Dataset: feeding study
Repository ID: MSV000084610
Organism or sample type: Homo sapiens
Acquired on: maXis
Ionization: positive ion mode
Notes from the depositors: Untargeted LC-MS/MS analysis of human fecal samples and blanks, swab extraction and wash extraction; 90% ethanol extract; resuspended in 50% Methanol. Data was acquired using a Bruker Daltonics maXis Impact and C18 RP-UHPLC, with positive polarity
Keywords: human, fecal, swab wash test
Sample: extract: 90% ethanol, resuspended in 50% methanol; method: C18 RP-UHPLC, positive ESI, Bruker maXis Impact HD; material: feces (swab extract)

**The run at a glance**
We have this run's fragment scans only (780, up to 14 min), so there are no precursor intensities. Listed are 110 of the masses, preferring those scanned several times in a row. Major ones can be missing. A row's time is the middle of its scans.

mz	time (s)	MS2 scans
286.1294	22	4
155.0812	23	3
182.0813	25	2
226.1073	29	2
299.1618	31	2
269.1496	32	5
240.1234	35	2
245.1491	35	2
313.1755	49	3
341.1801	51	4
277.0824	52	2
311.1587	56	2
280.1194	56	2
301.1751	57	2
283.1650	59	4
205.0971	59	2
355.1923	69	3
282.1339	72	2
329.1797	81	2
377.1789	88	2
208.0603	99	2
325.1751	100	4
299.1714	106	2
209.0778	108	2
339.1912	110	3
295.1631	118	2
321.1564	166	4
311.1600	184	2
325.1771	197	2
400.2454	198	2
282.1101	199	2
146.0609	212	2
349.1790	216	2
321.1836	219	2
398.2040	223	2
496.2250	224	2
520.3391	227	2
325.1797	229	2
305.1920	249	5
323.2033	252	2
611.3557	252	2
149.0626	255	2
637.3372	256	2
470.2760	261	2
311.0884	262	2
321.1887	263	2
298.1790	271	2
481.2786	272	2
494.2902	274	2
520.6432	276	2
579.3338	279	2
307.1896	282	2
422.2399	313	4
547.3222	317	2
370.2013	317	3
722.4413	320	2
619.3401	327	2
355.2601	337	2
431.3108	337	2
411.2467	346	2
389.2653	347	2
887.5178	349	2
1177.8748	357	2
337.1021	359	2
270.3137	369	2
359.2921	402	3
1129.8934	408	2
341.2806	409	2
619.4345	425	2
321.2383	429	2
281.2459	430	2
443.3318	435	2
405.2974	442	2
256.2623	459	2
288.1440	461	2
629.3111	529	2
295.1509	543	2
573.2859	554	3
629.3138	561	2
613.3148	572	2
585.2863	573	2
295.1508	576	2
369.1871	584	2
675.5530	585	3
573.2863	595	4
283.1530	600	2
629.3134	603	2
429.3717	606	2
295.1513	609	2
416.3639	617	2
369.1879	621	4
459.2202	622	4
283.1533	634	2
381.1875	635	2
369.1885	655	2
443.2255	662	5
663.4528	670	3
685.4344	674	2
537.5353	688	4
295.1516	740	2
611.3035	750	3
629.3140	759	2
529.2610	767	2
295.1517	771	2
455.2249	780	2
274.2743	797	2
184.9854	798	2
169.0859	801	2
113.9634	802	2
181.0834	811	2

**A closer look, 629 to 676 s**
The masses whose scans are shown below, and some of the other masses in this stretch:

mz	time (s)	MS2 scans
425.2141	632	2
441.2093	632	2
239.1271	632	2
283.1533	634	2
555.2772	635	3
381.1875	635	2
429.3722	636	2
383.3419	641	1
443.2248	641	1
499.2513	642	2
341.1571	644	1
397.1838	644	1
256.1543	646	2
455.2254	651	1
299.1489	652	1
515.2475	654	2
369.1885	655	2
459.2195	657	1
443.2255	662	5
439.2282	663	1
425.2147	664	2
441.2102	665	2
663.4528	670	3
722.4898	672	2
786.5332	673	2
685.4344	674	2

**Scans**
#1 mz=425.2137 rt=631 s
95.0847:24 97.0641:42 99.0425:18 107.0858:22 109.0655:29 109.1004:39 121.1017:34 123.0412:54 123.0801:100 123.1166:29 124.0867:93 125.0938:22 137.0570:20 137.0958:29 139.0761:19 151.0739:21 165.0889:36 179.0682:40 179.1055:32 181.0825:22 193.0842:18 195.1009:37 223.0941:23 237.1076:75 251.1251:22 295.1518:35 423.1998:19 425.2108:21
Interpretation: Likely formula C20H34O8 ([M+Na]+, ion C20H34NaO8+). This scan alone may not settle the call.
Annotated peaks: 95.0847: C7H11+ | 97.0641: C6H9O+ | 107.0858: C8H11+ | 109.0655: C7H9O+ | 109.1004: C8H13+ | 121.1017: C9H13+ | 123.1166: C9H15+ | 137.0958: C9H13O+ | 139.0761: C8H11O2+ | 151.0739: C9H11O2+ | 179.1055: C11H15O2+ | 195.1009: C11H15O3+ | 237.1076: C11H18NaO4+ (C9H16O4 lost) | 425.2108: C20H34NaO8+ (precursor)

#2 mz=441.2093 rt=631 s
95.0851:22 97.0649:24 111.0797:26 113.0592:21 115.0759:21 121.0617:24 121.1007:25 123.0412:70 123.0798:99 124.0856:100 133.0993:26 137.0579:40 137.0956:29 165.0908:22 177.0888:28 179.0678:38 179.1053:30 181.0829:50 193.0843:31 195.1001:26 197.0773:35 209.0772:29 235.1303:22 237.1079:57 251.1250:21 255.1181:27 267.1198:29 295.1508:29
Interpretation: Likely formula C20H34O9 ([M+Na]+, ion C20H34NaO9+). This scan alone may not settle the call.
Annotated peaks: 95.0851: C7H11+ | 97.0649: C6H9O+ | 111.0797: C7H11O+ | 113.0592: C6H9O2+ | 115.0759: C6H11O2+ | 121.0617: C6H10NaO+ | 121.1007: C9H13+ | 137.0956: C9H13O+ | 165.0908: C10H13O2+ | 179.1053: C11H15O2+ | 195.1001: C11H15O3+

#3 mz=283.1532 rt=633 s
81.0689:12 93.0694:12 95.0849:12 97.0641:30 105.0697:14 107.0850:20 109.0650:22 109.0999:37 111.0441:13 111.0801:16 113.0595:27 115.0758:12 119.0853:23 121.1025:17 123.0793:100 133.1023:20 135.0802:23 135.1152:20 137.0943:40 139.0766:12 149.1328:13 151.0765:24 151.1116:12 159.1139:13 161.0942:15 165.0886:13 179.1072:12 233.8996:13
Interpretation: [M+H]+ of C15H22O5, probably artemisinin, CC1CCC2C(C)C(=O)OC3OC4(C)CCC1C32OO4.
Possible structures for C15H22O5 [M+H]+ (probability): artemisinin, CC1CCC2C(C)C(=O)OC3OC4(C)CCC1C32OO4 0.71 | CC1CCC2CC(=O)OC3(C)OC4(C)CCC1C23OO4 0.05 | CC1CCC23OOC(C)(O2)C2OC3(C1)C(C)C(=O)C2C 0.04 | CC1COC2OC3(C)CCC4C(C)C(=O)CC1C24OO3 0.03 | none of these 0.17
Annotated peaks: 81.0689: C6H9+ | 93.0694: C7H9+ (C8H14O5 lost) | 95.0849: C7H11+ (C8H12O5 lost) | 97.0641: C6H9O+ (C9H14O4 lost) | 105.0697: C8H9+ (C7H14O5 lost) | 107.0850: C8H11+ (C7H12O5 lost) | 109.0650: C7H9O+ (C8H14O4 lost) | 109.0999: C8H13+ (C7H10O5 lost) | 111.0441: C6H7O2+ (C9H16O3 lost) | 111.0801: C7H11O+ (C8H12O4 lost) | 113.0595: C6H9O2+ (C9H14O3 lost) | 115.0758: C6H11O2+ (C9H12O3 lost) | 119.0853: C9H11+ (C6H12O5 lost) | 135.0802: C9H11O+ (C6H12O4 lost) | 135.1152: C10H15+ (C5H8O5 lost) | 137.0943: C9H13O+ (C6H10O4 lost) | 149.1328: C11H17+ (C4H6O5 lost) | 151.1116: C10H15O+ (C5H8O4 lost) | 159.1139: C12H15+ (C3H8O5 lost) | 161.0942: C11H13O+ (C4H10O4 lost) | 165.0886: C10H13O2+ (C5H10O3 lost) | 179.1072: C11H15O2+ (C4H8O3 lost)

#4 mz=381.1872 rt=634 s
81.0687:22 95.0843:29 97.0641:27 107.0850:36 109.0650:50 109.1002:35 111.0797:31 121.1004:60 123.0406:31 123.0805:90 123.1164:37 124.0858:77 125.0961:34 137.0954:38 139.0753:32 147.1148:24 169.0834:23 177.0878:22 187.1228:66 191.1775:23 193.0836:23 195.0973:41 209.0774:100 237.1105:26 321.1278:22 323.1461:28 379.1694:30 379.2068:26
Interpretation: Likely formula C18H30O7 ([M+Na]+, ion C18H30NaO7+). This scan alone may not settle the call.
Annotated peaks: 95.0843: C7H11+ | 97.0641: C6H9O+ | 107.0850: C8H11+ | 109.0650: C7H9O+ | 109.1002: C8H13+ | 111.0797: C7H11O+ | 121.1004: C9H13+ | 123.1164: C9H15+ | 125.0961: C8H13O+ | 137.0954: C9H13O+ | 139.0753: C8H11O2+ | 195.0973: C9H16NaO3+ (C9H14O4 lost) | 321.1278: C15H22NaO6+ (C3H8O lost)

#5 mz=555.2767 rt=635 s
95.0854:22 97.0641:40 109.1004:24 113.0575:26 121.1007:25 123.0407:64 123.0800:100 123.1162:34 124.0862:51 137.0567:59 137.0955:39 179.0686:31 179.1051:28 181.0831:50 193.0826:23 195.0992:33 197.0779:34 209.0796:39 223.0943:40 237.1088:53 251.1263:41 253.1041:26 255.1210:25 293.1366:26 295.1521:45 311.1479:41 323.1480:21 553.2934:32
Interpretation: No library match. Formula: undetermined. By mass alone: 121.1007 C9H13+, 95.0854 C7H11+.

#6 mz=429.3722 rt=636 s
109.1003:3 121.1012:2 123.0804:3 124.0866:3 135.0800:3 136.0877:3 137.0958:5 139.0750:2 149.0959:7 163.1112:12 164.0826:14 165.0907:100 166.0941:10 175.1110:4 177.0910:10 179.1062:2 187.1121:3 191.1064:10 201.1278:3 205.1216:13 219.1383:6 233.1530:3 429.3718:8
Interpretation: Likely formula C29H48O2 ([M+H]+, ion C29H49O2+). Class: Prenol lipids.
Annotated peaks: 137.0958: C9H13O+ | 149.0959: C10H13O+ | 163.1112: C11H15O+ | 165.0907: C10H13O2+ | 177.0910: C11H13O2+ | 191.1064: C12H15O2+ | 205.1216: C13H17O2+ | 219.1383: C14H19O2+ | 429.3718: C29H49O2+ (precursor)

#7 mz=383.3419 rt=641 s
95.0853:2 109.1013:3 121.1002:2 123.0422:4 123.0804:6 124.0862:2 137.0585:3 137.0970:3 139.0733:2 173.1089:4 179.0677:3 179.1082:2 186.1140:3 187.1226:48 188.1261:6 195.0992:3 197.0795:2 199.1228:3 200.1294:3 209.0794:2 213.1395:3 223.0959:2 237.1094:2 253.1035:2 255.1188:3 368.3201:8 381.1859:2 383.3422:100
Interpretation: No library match. Formula candidates: C26H43N2+ 0.10. By mass alone: 109.1013 C8H13+.

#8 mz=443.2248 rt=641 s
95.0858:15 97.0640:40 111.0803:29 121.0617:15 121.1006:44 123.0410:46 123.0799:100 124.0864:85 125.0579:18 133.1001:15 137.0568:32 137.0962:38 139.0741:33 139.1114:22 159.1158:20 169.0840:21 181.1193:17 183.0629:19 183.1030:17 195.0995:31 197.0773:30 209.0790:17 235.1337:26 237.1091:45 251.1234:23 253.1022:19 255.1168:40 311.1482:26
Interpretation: Best ion formula, uncertain: C20H36NaO9+. This scan alone may not settle the call.
Annotated peaks: 95.0858: C7H11+ | 97.0640: C6H9O+ | 111.0803: C7H11O+ | 121.0617: C6H10NaO+ | 121.1006: C9H13+ | 133.1001: C10H13+ | 137.0962: C9H13O+ | 139.0741: C8H11O2+ | 139.1114: C9H15O+ | 159.1158: C12H15+ | 235.1337: C14H19O3+ | 251.1234: C12H20NaO4+ (C8H16O5 lost) | 253.1022: C11H18NaO5+ (C9H18O4 lost) | 255.1168: C11H20NaO5+ (C9H16O4 lost)

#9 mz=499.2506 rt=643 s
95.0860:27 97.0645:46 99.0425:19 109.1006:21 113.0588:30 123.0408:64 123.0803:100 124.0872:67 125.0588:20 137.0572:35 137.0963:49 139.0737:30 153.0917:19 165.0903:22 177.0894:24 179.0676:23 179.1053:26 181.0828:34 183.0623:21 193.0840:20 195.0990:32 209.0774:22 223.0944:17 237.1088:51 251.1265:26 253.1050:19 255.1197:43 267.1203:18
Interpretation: Best ion formula, uncertain: C23H40NaO10+.
Annotated peaks: 95.0860: C7H11+ | 97.0645: C6H9O+ | 109.1006: C8H13+ | 113.0588: C6H9O2+ | 125.0588: C7H9O2+ | 137.0963: C9H13O+ | 153.0917: C9H13O2+ | 165.0903: C10H13O2+ | 177.0894: C11H13O2+ | 179.1053: C11H15O2+ | 251.1265: C14H19O4+

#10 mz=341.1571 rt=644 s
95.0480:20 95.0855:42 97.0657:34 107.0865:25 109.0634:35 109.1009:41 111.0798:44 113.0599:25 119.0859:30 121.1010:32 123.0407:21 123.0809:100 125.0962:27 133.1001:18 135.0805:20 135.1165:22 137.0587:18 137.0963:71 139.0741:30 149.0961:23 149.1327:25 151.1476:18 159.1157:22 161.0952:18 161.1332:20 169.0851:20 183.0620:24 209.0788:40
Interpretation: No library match. Formula candidates: C17H25O7+ 0.64. If right, neutral C17H24O7, [M+H]+. Assuming C17H25O7+: assigned product ions: 209.0788 C11H13O4+, 183.0620 C9H11O4+, 169.0851 C9H13O3+, 161.0952 C11H13O+, 159.1157 C12H15+, 151.1476 C11H19+, 149.1327 C11H17+, 149.0961 C10H13O+, 139.0741 C8H11O2+, 137.0963 C9H13O+, 135.1165 C10H15+, 135.0805 C9H11O+, 133.1001 C10H13+, 125.0962 C8H13O+, 121.1010 C9H13+, 119.0859 C9H11+, 113.0599 C6H9O2+, 111.0798 C7H11O+, 109.1009 C8H13+, 109.0634 C7H9O+, 107.0865 C8H11+, 97.0657 C6H9O+, 95.0855 C7H11+, 95.0480 C6H7O+. Losses from the precursor: C6H12O6 to 161.0952.

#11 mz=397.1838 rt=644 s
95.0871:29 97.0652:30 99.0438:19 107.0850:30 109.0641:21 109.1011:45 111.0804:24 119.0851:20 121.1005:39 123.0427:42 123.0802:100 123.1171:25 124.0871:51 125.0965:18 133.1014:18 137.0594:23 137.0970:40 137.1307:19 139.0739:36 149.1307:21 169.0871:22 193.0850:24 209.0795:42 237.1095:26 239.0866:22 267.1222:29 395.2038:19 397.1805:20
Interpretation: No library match. Formula candidates: C21H25N4O4+ 0.16. By mass alone: 123.1171 C9H15+, 119.0851 C9H11+, 109.1011 C8H13+.

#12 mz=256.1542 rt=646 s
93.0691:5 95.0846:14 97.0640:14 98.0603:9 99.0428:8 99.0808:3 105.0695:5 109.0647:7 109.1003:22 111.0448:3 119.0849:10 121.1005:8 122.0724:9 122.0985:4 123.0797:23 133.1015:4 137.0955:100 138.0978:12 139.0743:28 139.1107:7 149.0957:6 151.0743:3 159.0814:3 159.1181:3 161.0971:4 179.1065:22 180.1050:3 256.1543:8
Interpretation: The ion is C13H22NO4+. This scan alone may not settle the call.
Annotated peaks: 93.0691: C7H9+ (C6H13NO4 lost) | 95.0846: C7H11+ (C6H11NO4 lost) | 97.0640: C6H9O+ (C7H13NO3 lost) | 98.0603: C5H8NO+ (C8H14O3 lost) | 99.0428: C5H7O2+ (C8H15NO2 lost) | 105.0695: C8H9+ (C5H13NO4 lost) | 109.0647: C7H9O+ (C6H13NO3 lost) | 109.1003: C8H13+ (C5H9NO4 lost) | 119.0849: C9H11+ (C4H11NO4 lost) | 121.1005: C9H13+ (C4H9NO4 lost) | 137.0955: C9H13O+ (C4H9NO3 lost) | 139.0743: C8H11O2+ (C5H11NO2 lost) | 139.1107: C9H15O+ (C4H7NO3 lost) | 149.0957: C10H13O+ (C3H9NO3 lost) | 179.1065: C11H15O2+ (C2H7NO2 lost) | 256.1543: C13H22NO4+ (precursor)

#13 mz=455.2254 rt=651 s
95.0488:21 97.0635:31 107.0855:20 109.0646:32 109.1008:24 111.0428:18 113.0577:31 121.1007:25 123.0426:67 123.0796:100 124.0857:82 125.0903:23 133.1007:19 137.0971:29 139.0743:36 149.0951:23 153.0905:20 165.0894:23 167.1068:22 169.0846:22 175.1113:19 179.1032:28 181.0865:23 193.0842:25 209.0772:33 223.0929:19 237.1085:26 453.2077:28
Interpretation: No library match. Formula: undetermined. By mass alone: 133.1007 C10H13+, 121.1007 C9H13+, 109.1008 C8H13+, 107.0855 C8H11+.

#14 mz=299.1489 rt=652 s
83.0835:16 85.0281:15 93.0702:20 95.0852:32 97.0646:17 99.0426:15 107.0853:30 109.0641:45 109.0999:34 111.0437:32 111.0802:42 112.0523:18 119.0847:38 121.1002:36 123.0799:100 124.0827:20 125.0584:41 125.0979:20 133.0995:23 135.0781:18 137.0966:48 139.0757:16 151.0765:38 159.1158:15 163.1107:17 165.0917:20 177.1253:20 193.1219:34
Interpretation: Best ion formula, uncertain: C15H23O6+.
Annotated peaks: 83.0835: C6H11+ | 85.0281: C4H5O2+ | 93.0702: C7H9+ | 95.0852: C7H11+ | 97.0646: C6H9O+ | 99.0426: C5H7O2+ | 107.0853: C8H11+ (C7H12O6 lost) | 109.0641: C7H9O+ (C8H14O5 lost) | 109.0999: C8H13+ (C7H10O6 lost) | 111.0437: C6H7O2+ (C9H16O4 lost) | 111.0802: C7H11O+ (C8H12O5 lost) | 119.0847: C9H11+ (C6H12O6 lost) | 121.1002: C9H13+ (C6H10O6 lost) | 125.0584: C7H9O2+ (C8H14O4 lost) | 133.0995: C10H13+ (C5H10O6 lost) | 135.0781: C9H11O+ (C6H12O5 lost) | 137.0966: C9H13O+ (C6H10O5 lost) | 139.0757: C8H11O2+ (C7H12O4 lost) | 159.1158: C12H15+ (C3H8O6 lost) | 163.1107: C11H15O+ (C4H8O5 lost) | 165.0917: C10H13O2+ (C5H10O4 lost) | 177.1253: C12H17O+ (C3H6O5 lost) | 193.1219: C12H17O2+ (C3H6O4 lost)

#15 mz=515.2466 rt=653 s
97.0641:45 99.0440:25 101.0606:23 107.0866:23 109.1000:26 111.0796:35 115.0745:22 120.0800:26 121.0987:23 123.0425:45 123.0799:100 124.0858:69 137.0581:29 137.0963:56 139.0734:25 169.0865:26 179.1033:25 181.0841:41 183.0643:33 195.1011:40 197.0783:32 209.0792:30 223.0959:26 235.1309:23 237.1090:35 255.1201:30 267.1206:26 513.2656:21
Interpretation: Best ion formula, uncertain: C21H35N6O9+. The call may need more than this one scan.
Annotated peaks: 97.0641: C6H9O+ | 99.0440: C5H7O2+ | 101.0606: C5H9O2+ | 107.0866: C8H11+ | 109.1000: C8H13+ | 111.0796: C7H11O+ | 115.0745: C6H11O2+ | 120.0800: C8H10N+ | 121.0987: C9H13+ | 124.0858: C6H10N3+ | 137.0963: C9H13O+ | 169.0865: C9H13O3+ | 181.0841: C10H13O3+ | 195.1011: C11H15O3+

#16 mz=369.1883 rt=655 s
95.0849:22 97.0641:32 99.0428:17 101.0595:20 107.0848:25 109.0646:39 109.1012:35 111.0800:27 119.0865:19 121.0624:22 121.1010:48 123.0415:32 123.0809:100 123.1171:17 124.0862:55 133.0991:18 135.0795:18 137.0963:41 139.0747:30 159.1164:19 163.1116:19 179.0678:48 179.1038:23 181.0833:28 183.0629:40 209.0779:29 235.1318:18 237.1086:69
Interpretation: Best ion formula, uncertain: C17H30NaO7+. This scan alone may not settle the call.
Annotated peaks: 95.0849: C7H11+ | 97.0641: C6H9O+ | 99.0428: C5H7O2+ | 101.0595: C5H9O2+ | 107.0848: C8H11+ | 109.0646: C7H9O+ | 109.1012: C8H13+ | 111.0800: C7H11O+ | 119.0865: C9H11+ | 121.1010: C9H13+ | 123.1171: C9H15+ | 135.0795: C9H11O+ | 137.0963: C9H13O+ | 139.0747: C8H11O2+ | 159.1164: C12H15+ | 163.1116: C11H15O+ | 209.0779: C9H14NaO4+ (C8H16O3 lost) | 235.1318: C14H19O3+ | 237.1086: C11H18NaO4+ (C6H12O3 lost)

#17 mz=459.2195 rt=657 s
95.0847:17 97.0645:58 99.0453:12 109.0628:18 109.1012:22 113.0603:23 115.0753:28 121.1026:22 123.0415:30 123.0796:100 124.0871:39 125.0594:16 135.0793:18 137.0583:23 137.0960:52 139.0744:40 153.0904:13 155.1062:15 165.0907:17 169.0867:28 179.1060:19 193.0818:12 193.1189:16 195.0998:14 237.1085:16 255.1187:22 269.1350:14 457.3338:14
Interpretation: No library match. Formula: undetermined. By mass alone: 113.0603 C6H9O2+, 109.1012 C8H13+.

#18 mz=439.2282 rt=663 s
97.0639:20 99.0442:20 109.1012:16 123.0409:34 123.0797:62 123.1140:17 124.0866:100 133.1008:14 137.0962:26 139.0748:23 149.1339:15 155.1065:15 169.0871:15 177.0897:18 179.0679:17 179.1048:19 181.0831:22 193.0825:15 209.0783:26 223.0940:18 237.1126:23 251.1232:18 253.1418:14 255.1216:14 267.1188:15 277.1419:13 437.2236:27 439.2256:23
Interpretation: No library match. Formula candidates: C21H36NaO8+ 0.12. By mass alone: 109.1012 C8H13+.

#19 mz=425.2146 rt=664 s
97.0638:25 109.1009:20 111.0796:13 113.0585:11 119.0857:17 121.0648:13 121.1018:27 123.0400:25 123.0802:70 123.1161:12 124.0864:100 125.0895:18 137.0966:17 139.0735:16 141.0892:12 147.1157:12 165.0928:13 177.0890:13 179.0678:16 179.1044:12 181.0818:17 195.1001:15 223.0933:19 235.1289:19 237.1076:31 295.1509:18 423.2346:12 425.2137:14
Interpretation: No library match. Formula candidates: C23H29N4O4+ 0.12. By mass alone: 137.0966 C9H13O+, 121.1018 C9H13+, 109.1009 C8H13+.

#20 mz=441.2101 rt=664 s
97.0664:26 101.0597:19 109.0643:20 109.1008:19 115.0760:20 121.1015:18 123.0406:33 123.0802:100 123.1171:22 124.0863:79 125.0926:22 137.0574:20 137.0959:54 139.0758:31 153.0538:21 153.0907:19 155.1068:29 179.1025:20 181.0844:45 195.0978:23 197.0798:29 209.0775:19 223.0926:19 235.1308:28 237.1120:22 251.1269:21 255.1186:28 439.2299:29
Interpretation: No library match. Formula candidates: C23H29N4O5+ 0.08. By mass alone: 123.1171 C9H15+, 121.1015 C9H13+, 115.0760 C6H11O2+, 109.1008 C8H13+.

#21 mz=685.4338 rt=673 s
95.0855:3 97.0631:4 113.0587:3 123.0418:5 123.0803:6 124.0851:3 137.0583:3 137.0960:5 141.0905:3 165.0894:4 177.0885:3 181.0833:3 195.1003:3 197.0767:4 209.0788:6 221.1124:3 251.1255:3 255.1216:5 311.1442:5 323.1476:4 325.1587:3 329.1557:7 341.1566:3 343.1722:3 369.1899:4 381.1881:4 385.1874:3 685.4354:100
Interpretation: Best ion formula, uncertain: C42H63NaO4P+. Another ion of the same compound would help confirm this.

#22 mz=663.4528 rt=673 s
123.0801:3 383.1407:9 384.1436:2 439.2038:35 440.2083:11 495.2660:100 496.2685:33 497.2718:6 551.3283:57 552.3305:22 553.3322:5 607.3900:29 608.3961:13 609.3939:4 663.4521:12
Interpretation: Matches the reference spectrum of Tris(2,4-di-tert-butylphenyl)phosphate. Formula C42H63O4P, ion [M+H]+, structure CC(C)(C)c1ccc(OP(=O)(Oc2ccc(C(C)(C)C)cc2C(C)(C)C)Oc2ccc(C(C)(C)C)cc2C(C)(C)C)c(C(C)(C)C)c1.
Annotated peaks: 383.1407: C22H24O4P+ | 439.2038: C26H32O4P+ | 495.2660: C30H40O4P+ (C12H24 lost) | 551.3283: C34H48O4P+ (C8H16 lost) | 607.3900: C38H56O4P+ (C4H8 lost) | 663.4521: C42H64O4P+ (precursor)

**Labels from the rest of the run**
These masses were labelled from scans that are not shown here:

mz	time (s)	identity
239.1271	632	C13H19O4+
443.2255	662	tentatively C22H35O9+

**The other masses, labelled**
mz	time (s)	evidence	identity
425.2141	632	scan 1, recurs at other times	probably C20H34O8 [M+Na]+ (perhaps background, or a peak's tail)
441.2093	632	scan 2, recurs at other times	probably C20H34O9 [M+Na]+ (perhaps background, or a peak's tail)
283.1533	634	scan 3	likely artemisinin, C15H22O5 [M+H]+
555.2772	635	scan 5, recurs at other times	unknown (perhaps background, or a peak's tail)
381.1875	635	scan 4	probably C18H30O7 [M+Na]+
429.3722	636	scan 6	probably C29H48O2 [M+H]+
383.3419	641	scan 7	unknown
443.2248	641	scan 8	tentatively C20H36NaO9+
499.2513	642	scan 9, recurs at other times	tentatively C23H40NaO10+ (perhaps background, or a peak's tail)
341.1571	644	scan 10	unknown
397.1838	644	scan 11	unknown
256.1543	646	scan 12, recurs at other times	probably C13H22NO4+ (perhaps background, or a peak's tail)
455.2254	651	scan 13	unknown
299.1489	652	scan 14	tentatively C15H23O6+
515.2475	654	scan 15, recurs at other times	tentatively C21H35N6O9+ (perhaps background, or a peak's tail)
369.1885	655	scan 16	tentatively C17H30NaO7+
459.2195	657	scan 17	unknown
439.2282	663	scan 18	unknown
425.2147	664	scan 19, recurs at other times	unknown (perhaps background, or a peak's tail)
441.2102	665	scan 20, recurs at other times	unknown (perhaps background, or a peak's tail)
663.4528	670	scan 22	putatively Tris(2,4-di-tert-butylphenyl)phosphate, C42H63O4P [M+H]+, usually a lab contaminant
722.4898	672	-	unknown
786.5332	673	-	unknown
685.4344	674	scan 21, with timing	probably [M+Na]+ of the molecule that gives 663.4528 (putatively Tris(2,4-di-tert-butylphenyl)phosphate), usually a lab contaminant

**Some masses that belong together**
- At 670 s, 2 masses probably come from one molecule, putatively Tris(2,4-di-tert-butylphenyl)phosphate (C42H63O4P), usually a lab contaminant: 663.4528 [M+H]+ and 685.4344 [M+Na]+.